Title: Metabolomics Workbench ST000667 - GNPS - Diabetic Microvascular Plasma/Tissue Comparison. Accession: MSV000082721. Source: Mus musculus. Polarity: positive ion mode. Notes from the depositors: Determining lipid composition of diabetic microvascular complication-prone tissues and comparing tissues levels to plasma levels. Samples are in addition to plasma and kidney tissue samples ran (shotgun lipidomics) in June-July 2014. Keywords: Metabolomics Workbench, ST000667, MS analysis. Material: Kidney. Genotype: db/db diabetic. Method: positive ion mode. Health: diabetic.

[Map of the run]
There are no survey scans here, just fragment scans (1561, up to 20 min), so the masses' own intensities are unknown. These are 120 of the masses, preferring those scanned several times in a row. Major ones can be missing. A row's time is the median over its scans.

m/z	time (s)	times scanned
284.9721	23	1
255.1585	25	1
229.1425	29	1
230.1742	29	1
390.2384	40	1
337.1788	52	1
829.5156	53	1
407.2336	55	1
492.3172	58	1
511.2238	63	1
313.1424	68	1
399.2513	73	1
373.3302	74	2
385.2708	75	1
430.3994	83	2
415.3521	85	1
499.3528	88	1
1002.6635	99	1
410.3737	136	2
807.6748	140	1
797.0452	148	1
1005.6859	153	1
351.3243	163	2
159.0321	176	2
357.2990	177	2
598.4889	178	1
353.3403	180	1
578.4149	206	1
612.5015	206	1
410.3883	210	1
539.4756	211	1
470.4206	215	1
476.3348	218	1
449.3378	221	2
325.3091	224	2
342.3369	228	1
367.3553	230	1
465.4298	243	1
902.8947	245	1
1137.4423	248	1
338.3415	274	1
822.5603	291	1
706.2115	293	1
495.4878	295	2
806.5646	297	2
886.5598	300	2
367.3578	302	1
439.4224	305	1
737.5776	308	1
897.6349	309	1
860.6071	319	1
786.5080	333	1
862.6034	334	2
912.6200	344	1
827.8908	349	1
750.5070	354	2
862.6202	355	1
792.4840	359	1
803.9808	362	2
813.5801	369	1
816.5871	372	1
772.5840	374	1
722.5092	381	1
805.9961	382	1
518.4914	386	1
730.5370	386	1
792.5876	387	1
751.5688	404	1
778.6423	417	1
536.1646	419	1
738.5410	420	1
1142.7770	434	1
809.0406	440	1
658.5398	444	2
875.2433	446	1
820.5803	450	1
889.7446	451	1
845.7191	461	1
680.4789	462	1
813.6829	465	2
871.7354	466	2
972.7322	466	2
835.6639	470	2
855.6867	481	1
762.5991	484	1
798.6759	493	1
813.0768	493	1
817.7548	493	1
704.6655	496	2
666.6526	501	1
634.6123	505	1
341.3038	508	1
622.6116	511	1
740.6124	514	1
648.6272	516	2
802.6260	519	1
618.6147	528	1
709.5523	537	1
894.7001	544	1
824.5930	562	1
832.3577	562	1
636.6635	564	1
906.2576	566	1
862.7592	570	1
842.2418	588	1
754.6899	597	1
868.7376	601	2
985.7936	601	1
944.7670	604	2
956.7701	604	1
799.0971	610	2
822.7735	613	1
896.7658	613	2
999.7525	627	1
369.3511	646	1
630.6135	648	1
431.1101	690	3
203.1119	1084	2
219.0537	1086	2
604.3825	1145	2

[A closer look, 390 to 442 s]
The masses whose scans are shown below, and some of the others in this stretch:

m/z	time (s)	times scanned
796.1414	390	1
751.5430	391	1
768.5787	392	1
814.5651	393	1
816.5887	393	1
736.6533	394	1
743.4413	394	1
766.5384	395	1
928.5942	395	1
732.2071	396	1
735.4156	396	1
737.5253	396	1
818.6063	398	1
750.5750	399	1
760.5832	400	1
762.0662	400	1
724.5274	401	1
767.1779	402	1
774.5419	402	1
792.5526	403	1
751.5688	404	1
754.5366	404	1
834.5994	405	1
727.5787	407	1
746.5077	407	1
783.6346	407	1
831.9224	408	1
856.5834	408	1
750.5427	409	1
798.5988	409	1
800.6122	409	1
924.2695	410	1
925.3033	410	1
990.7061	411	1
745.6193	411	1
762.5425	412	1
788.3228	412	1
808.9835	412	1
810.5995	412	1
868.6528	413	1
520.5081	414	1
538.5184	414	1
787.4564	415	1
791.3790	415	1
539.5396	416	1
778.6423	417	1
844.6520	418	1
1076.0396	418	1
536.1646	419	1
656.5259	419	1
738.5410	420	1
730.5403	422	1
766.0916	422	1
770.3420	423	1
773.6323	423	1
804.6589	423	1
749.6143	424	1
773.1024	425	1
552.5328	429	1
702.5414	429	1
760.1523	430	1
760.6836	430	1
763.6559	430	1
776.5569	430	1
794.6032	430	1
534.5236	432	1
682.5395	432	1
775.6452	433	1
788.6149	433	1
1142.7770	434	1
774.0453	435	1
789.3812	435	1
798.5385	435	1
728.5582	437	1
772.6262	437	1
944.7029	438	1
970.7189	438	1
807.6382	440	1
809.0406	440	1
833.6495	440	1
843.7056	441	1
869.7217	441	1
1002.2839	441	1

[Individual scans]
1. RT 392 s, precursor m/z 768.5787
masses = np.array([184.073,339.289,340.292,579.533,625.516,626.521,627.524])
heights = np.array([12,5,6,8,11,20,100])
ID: Ion formula probably C40H83NO10P+. This scan alone may not settle the call. Estimated probability 0.62.
Peak assignments:
m/z 184.073 C5H15NO4P+
m/z 339.289 C21H39O3+
m/z 579.533 C37H71O4+
m/z 625.516 C34H74O7P+
m/z 627.524 C37H71O7+

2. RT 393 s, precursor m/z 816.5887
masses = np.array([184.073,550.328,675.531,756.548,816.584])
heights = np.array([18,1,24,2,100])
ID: Level 3: PC O-40:8 | C48H82NO7P | [M+H]+. Only the total of carbons and double bonds is known.
Peak assignments:
m/z 184.073 C5H15NO4P+
m/z 550.328 C30H49NO6P+
m/z 816.584 precursor

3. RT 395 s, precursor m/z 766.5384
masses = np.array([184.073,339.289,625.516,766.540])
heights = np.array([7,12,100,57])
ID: Composition C43H77NO8P+; not identified further.

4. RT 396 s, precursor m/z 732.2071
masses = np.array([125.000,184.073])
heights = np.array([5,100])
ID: Candidate ion formulas, none certain: C27H43NO20P+, score 0.08. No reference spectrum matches.

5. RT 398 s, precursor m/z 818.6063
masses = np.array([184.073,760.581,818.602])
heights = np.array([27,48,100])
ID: Ion C48H85NO7P+, likely [M+H]+ of C48H84NO7P; structure open. Estimated probability 0.80.
Peak assignments:
m/z 184.073 C5H15NO4P+
m/z 760.581 C46H81O6P+•
m/z 818.602 precursor

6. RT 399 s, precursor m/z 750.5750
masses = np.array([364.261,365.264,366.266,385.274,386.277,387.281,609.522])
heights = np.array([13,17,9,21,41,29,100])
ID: Candidate ion formulas, none certain: C42H82NNaO6P+, score 0.23. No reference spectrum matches.

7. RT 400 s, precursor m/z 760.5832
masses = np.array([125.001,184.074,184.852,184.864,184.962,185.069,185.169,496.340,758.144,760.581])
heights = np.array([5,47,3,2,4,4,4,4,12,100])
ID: Lipid: PC 34:1 (C42H82NO8P, [M+H]+).
Peak assignments:
m/z 125.001 C2H6O4P+
m/z 184.074 C5H15NO4P+
m/z 496.340 C24H51NO7P+
m/z 760.581 precursor

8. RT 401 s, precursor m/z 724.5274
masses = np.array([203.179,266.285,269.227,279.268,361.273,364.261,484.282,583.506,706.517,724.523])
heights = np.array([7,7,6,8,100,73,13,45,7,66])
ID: A weak lead: PE O-36:5, C41H74NO7P, [M+H]+. Estimated probability 0.59.
Peak assignments:
m/z 203.179 C15H23+
m/z 266.285 C18H36N+
m/z 269.227 C20H29+
m/z 279.268 C19H35O+
m/z 361.273 C23H37O3+
m/z 364.261 C18H39NO4P+
m/z 484.282 C25H43NO6P+
m/z 583.506 C39H67O3+
m/z 706.517 C41H73NO6P+ (H2O lost)
m/z 724.523 precursor

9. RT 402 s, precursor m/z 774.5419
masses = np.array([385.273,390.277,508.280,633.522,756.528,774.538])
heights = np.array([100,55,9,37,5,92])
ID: Ion C45H77NO7P+, likely [M+H]+ of C45H76NO7P; structure open. Estimated probability 1.00.
Peak assignments:
m/z 390.277 C20H41NO4P+
m/z 508.280 C27H43NO6P+
m/z 756.528 C45H75NO6P+ (H2O lost)
m/z 774.538 precursor

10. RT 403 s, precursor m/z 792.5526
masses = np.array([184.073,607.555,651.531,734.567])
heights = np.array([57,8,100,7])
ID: Ion formula probably C45H79NO8P+. This scan alone may not settle the call.

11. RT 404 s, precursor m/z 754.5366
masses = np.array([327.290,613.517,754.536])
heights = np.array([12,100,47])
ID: Composition C42H77NO8P+; not identified further. Estimated probability 1.00.
Peak assignments:
m/z 327.290 C20H39O3+
m/z 613.517 C40H69O4+
m/z 754.536 precursor

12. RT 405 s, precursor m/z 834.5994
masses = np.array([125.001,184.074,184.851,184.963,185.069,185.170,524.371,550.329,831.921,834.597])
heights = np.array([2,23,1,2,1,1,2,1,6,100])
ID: [M+H]+ of PC 40:6, C48H84NO8P (rule-based lipid annotation). Sum composition; the individual chains are not resolved.
Peak assignments:
m/z 125.001 C2H6O4P+
m/z 184.074 C5H15NO4P+
m/z 550.329 C30H49NO6P+
m/z 834.597 precursor

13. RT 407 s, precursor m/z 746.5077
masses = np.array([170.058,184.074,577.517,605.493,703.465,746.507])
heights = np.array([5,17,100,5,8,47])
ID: Probably PE O-36:5, C41H74NO7P, as [M+Na]+. Estimated probability 0.73.
Peak assignments:
m/z 703.465 C39H69NaO7P+ (C2H5N lost)
m/z 746.507 precursor

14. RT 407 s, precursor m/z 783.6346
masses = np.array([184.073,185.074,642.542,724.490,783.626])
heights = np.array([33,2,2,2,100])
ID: Level 3: SM 40:3;O2 | C45H87N2O6P | [M+H]+. Only the total of carbons and double bonds is known.
Peak assignments:
m/z 184.073 C5H15NO4P+

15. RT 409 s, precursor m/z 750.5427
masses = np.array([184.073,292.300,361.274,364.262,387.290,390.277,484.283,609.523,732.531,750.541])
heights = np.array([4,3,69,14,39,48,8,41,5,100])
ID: Composition C43H77NO7P+; not identified further. Estimated probability 0.99.
Peak assignments:
m/z 184.073 C5H15NO4P+
m/z 292.300 C20H38N+
m/z 361.274 C23H37O3+
m/z 387.290 C25H39O3+
m/z 484.283 C25H43NO6P+
m/z 732.531 C43H75NO6P+ (H2O lost)
m/z 750.541 precursor

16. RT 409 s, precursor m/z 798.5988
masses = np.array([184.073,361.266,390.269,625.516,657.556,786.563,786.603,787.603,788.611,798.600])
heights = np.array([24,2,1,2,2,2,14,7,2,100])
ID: Composition C45H85NO8P+; not identified further. Estimated probability 0.97.
Peak assignments:
m/z 184.073 C5H15NO4P+
m/z 625.516 C34H74O7P+
m/z 657.556 C39H78O5P+
m/z 798.600 precursor

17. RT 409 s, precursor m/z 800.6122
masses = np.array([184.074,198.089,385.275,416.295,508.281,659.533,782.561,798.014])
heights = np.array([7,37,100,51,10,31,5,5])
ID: Ion formula probably C45H85NO8P+.

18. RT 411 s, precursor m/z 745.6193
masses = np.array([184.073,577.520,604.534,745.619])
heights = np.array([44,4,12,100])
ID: Fragments are those of a sphingomyelin. Mass fits SM 37:1;O2, C42H85N2O6P, as [M+H]+.
Peak assignments:
m/z 184.073 C5H15NO4P+
m/z 745.619 precursor

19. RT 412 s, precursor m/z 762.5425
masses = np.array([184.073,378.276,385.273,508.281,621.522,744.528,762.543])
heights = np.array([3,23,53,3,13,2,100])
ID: Composition C44H77NO7P+; not identified further. Estimated probability 1.00.
Peak assignments:
m/z 184.073 C5H15NO4P+
m/z 378.276 C19H41NO4P+
m/z 508.281 C27H43NO6P+
m/z 744.528 C44H75NO6P+ (H2O lost)
m/z 762.543 precursor

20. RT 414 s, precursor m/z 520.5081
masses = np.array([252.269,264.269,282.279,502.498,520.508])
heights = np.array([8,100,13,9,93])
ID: Composition C34H66NO2+; not identified further. Estimated probability 1.00. Class: Sphingolipids.
Peak assignments:
m/z 252.269 C17H34N+
m/z 264.269 C18H34N+
m/z 282.279 C18H36NO+
m/z 502.498 C34H64NO+ (H2O lost)
m/z 520.508 precursor

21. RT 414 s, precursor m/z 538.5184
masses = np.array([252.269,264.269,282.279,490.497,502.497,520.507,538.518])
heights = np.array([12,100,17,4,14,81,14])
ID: Lipid: Cer 18:1;O2/16:0 (C34H67NO3, [M+H]+).
Peak assignments:
m/z 252.269 C17H34N+
m/z 264.269 C18H34N+
m/z 282.279 C18H36NO+
m/z 490.497 C33H64NO+ (CH4O2 lost)
m/z 502.497 C34H64NO+ (2 H2O lost)
m/z 520.507 C34H66NO2+ (H2O lost)
m/z 538.518 precursor

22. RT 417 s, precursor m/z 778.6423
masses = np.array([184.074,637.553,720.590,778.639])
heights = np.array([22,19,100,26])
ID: A weak lead: SM 37:1;O3, C42H85N2O7P, [M+NH4]+. Estimated probability 0.53.
Peak assignments:
m/z 184.074 C5H15NO4P+
m/z 637.553 C36H78O6P+
m/z 720.590 C40H83NO7P+ (C2H6N2 lost)
m/z 778.639 precursor

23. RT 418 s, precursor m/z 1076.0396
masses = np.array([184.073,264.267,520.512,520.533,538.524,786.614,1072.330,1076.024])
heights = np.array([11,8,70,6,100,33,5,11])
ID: Composition C68H135N2O6+; not identified further. Some main peaks are unassigned, so the spectrum may be mixed.

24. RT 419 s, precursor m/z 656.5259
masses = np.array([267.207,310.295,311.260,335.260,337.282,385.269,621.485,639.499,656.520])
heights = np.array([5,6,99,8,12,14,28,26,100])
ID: Precursor loses NH3 to 639.499. No formula scored well. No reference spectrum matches. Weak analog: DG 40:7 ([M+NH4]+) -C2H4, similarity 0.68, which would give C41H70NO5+.

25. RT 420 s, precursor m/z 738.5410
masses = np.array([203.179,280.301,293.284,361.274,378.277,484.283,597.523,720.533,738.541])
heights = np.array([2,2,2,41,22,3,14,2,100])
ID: Ion C42H77NO7P+, likely [M+H]+ of C42H76NO7P; structure open. Estimated probability 0.99.
Peak assignments:
m/z 203.179 C15H23+
m/z 280.301 C19H38N+
m/z 293.284 C20H37O+
m/z 361.274 C23H37O3+
m/z 484.283 C25H43NO6P+
m/z 597.523 C40H69O3+
m/z 720.533 C42H75NO6P+ (H2O lost)
m/z 738.541 precursor

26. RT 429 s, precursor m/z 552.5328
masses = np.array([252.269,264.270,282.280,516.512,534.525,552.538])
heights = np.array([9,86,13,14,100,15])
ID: [M+H]+ of Cer 18:1;O2/17:0, C35H69NO3 (rule-based lipid annotation).
Peak assignments:
m/z 252.269 C17H34N+
m/z 264.270 C18H34N+
m/z 282.280 C18H36NO+
m/z 516.512 C35H66NO+ (2 H2O lost)
m/z 534.525 C35H68NO2+ (H2O lost)
m/z 552.538 precursor

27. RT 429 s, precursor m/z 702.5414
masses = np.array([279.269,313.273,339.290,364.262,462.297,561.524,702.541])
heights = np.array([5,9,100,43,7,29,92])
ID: Ion C39H77NO7P+, likely [M+H]+ of C39H76NO7P; structure open. Estimated probability 1.00.
Peak assignments:
m/z 279.269 C19H35O+
m/z 313.273 C19H37O3+
m/z 339.290 C21H39O3+
m/z 462.297 C23H45NO6P+
m/z 561.524 C37H69O3+
m/z 702.541 precursor

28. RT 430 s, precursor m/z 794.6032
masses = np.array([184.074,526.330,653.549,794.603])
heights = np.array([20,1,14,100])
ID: Ion C46H85NO7P+, likely [M+H]+ of C46H84NO7P; structure open. Estimated probability 0.84.
Peak assignments:
m/z 184.074 C5H15NO4P+
m/z 526.330 C28H49NO6P+
m/z 794.603 precursor

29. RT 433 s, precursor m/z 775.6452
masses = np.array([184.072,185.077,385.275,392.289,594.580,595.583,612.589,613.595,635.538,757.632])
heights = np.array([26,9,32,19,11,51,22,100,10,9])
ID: Precursor loses C6H10O5 to 613.595, C6H12O6 to 595.583. No formula scored well. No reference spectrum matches.

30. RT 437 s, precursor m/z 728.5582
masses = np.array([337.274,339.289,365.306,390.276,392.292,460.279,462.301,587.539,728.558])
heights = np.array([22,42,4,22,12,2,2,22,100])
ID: Ion C41H79NO7P+, likely [M+H]+ of C41H78NO7P; structure open. Estimated probability 0.99.
Peak assignments:
m/z 337.274 C21H37O3+
m/z 339.289 C21H39O3+
m/z 365.306 C23H41O3+
m/z 390.276 C20H41NO4P+
m/z 392.292 C20H43NO4P+
m/z 462.301 C23H45NO6P+
m/z 587.539 C39H71O3+
m/z 728.558 precursor

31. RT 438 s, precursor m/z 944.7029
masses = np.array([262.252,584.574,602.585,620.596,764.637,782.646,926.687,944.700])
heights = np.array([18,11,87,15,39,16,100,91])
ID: A weak lead: Hex2Cer 40:2;O2, C52H97NO13, [M+H]+. Estimated probability 0.61.
Peak assignments:
m/z 262.252 C18H32N+
m/z 602.585 C40H76NO2+
m/z 620.596 C40H78NO3+
m/z 764.637 C46H86NO7+
m/z 782.646 C46H88NO8+
m/z 926.687 C52H96NO12+ (H2O lost)
m/z 944.700 precursor

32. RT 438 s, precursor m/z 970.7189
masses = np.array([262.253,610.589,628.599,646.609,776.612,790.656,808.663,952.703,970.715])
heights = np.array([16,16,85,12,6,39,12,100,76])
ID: Ion C54H100NO13+, likely [M+H]+ of C54H99NO13; structure open. Estimated probability 0.97.
Peak assignments:
m/z 262.253 C18H32N+
m/z 790.656 C48H88NO7+
m/z 808.663 C48H90NO8+
m/z 952.703 C54H98NO12+ (H2O lost)
m/z 970.715 precursor

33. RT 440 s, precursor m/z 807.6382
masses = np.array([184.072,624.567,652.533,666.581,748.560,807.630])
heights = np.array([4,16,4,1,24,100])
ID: Lipid SM 40:2;O2 (C45H89N2O6P, [M+Na]+); chains and positions are not fixed. Estimated probability 0.98.
Peak assignments:
m/z 748.560 C42H80NNaO6P+ (C3H9N lost)
m/z 807.630 precursor

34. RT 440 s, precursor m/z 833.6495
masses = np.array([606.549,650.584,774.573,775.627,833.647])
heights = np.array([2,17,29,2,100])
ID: Lipid SM 42:3;O2 (C47H91N2O6P, [M+Na]+); chains and positions are not fixed. Estimated probability 0.99.
Peak assignments:
m/z 774.573 C44H82NNaO6P+ (C3H9N lost)
m/z 833.647 precursor

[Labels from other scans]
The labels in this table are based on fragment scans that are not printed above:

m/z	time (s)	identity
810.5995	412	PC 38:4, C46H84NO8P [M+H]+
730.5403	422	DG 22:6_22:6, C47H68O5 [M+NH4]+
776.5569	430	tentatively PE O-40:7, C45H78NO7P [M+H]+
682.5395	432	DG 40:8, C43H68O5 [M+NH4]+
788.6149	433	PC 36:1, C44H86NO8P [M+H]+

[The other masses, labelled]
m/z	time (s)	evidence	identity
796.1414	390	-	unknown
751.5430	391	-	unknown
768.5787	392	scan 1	tentatively C40H83NO10P+
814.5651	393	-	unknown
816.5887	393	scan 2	PC O-40:8, C48H82NO7P [M+H]+
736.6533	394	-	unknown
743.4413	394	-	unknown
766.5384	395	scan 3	probably C43H77NO8P+
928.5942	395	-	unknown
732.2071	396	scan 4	unknown
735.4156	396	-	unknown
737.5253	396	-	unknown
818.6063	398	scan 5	probably C48H84NO7P [M+H]+
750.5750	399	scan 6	unknown
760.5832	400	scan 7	PC 34:1, C42H82NO8P [M+H]+
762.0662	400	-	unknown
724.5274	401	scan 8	tentatively PE O-36:5, C41H74NO7P [M+H]+
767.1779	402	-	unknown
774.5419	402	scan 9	probably C45H76NO7P [M+H]+
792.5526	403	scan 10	tentatively C45H79NO8P+
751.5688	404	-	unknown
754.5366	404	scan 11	C42H77NO8P+
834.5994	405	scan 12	PC 40:6, C48H84NO8P [M+H]+
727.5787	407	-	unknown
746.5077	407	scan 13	likely PE O-36:5, C41H74NO7P [M+Na]+
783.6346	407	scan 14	SM 40:3;O2, C45H87N2O6P [M+H]+
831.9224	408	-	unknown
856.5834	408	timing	probably [M+Na]+ of the molecule that gives 834.5994 (PC 40:6)
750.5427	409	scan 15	C43H77NO7P+
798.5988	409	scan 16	C45H85NO8P+
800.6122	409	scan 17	perhaps an isotope peak of C45H85NO8P+
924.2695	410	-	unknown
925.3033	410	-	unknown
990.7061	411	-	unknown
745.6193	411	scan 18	SM 37:1;O2, C42H85N2O6P [M+H]+
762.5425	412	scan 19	C44H77NO7P+
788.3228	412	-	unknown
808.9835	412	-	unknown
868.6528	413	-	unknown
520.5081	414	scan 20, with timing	probably [M+H-H2O]+ of the molecule that gives 538.5184 (Cer 18:1;O2/16:0)
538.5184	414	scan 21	Cer 18:1;O2/16:0, C34H67NO3 [M+H]+
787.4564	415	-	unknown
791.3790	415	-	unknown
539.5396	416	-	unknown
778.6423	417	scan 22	tentatively SM 37:1;O3, C42H85N2O7P [M+NH4]+
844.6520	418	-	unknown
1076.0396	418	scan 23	probably C68H135N2O6+ (the spectrum may be mixed)
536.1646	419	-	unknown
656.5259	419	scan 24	unknown
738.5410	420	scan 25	probably C42H76NO7P [M+H]+
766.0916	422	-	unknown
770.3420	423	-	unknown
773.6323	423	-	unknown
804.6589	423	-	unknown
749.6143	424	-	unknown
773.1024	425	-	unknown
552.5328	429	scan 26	Cer 18:1;O2/17:0, C35H69NO3 [M+H]+
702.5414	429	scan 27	probably C39H76NO7P [M+H]+
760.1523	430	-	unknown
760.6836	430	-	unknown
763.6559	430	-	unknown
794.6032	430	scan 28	probably C46H84NO7P [M+H]+
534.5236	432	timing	probably [M+H-H2O]+ of the molecule that gives 552.5328 (Cer 18:1;O2/17:0)
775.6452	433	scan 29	unknown
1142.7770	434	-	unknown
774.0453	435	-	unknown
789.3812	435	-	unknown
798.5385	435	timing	probably [M+Na]+ of the molecule that gives 776.5569 (tentatively PE O-40:7)
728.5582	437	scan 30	probably C41H78NO7P [M+H]+
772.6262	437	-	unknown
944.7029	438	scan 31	tentatively Hex2Cer 40:2;O2, C52H97NO13 [M+H]+
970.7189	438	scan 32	probably C54H99NO13 [M+H]+
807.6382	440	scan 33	SM 40:2;O2, C45H89N2O6P [M+Na]+
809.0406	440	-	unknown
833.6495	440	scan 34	SM 42:3;O2, C47H91N2O6P [M+Na]+
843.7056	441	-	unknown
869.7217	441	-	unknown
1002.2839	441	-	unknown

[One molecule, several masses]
- At 405 s, 2 masses probably come from one molecule, PC 40:6 (C48H84NO8P): 834.5994 [M+H]+ and 856.5834 [M+Na]+.
- At 414 s, 2 masses probably come from one molecule, Cer 18:1;O2/16:0 (C34H67NO3): 538.5184 [M+H]+ and 520.5081 [M+H-H2O]+.
- At 429 s, 2 masses probably come from one molecule, Cer 18:1;O2/17:0 (C35H69NO3): 552.5328 [M+H]+ and 534.5236 [M+H-H2O]+.
- At 430 s, 2 masses probably come from one molecule, tentatively PE O-40:7 (C45H78NO7P): 776.5569 [M+H]+ and 798.5385 [M+Na]+.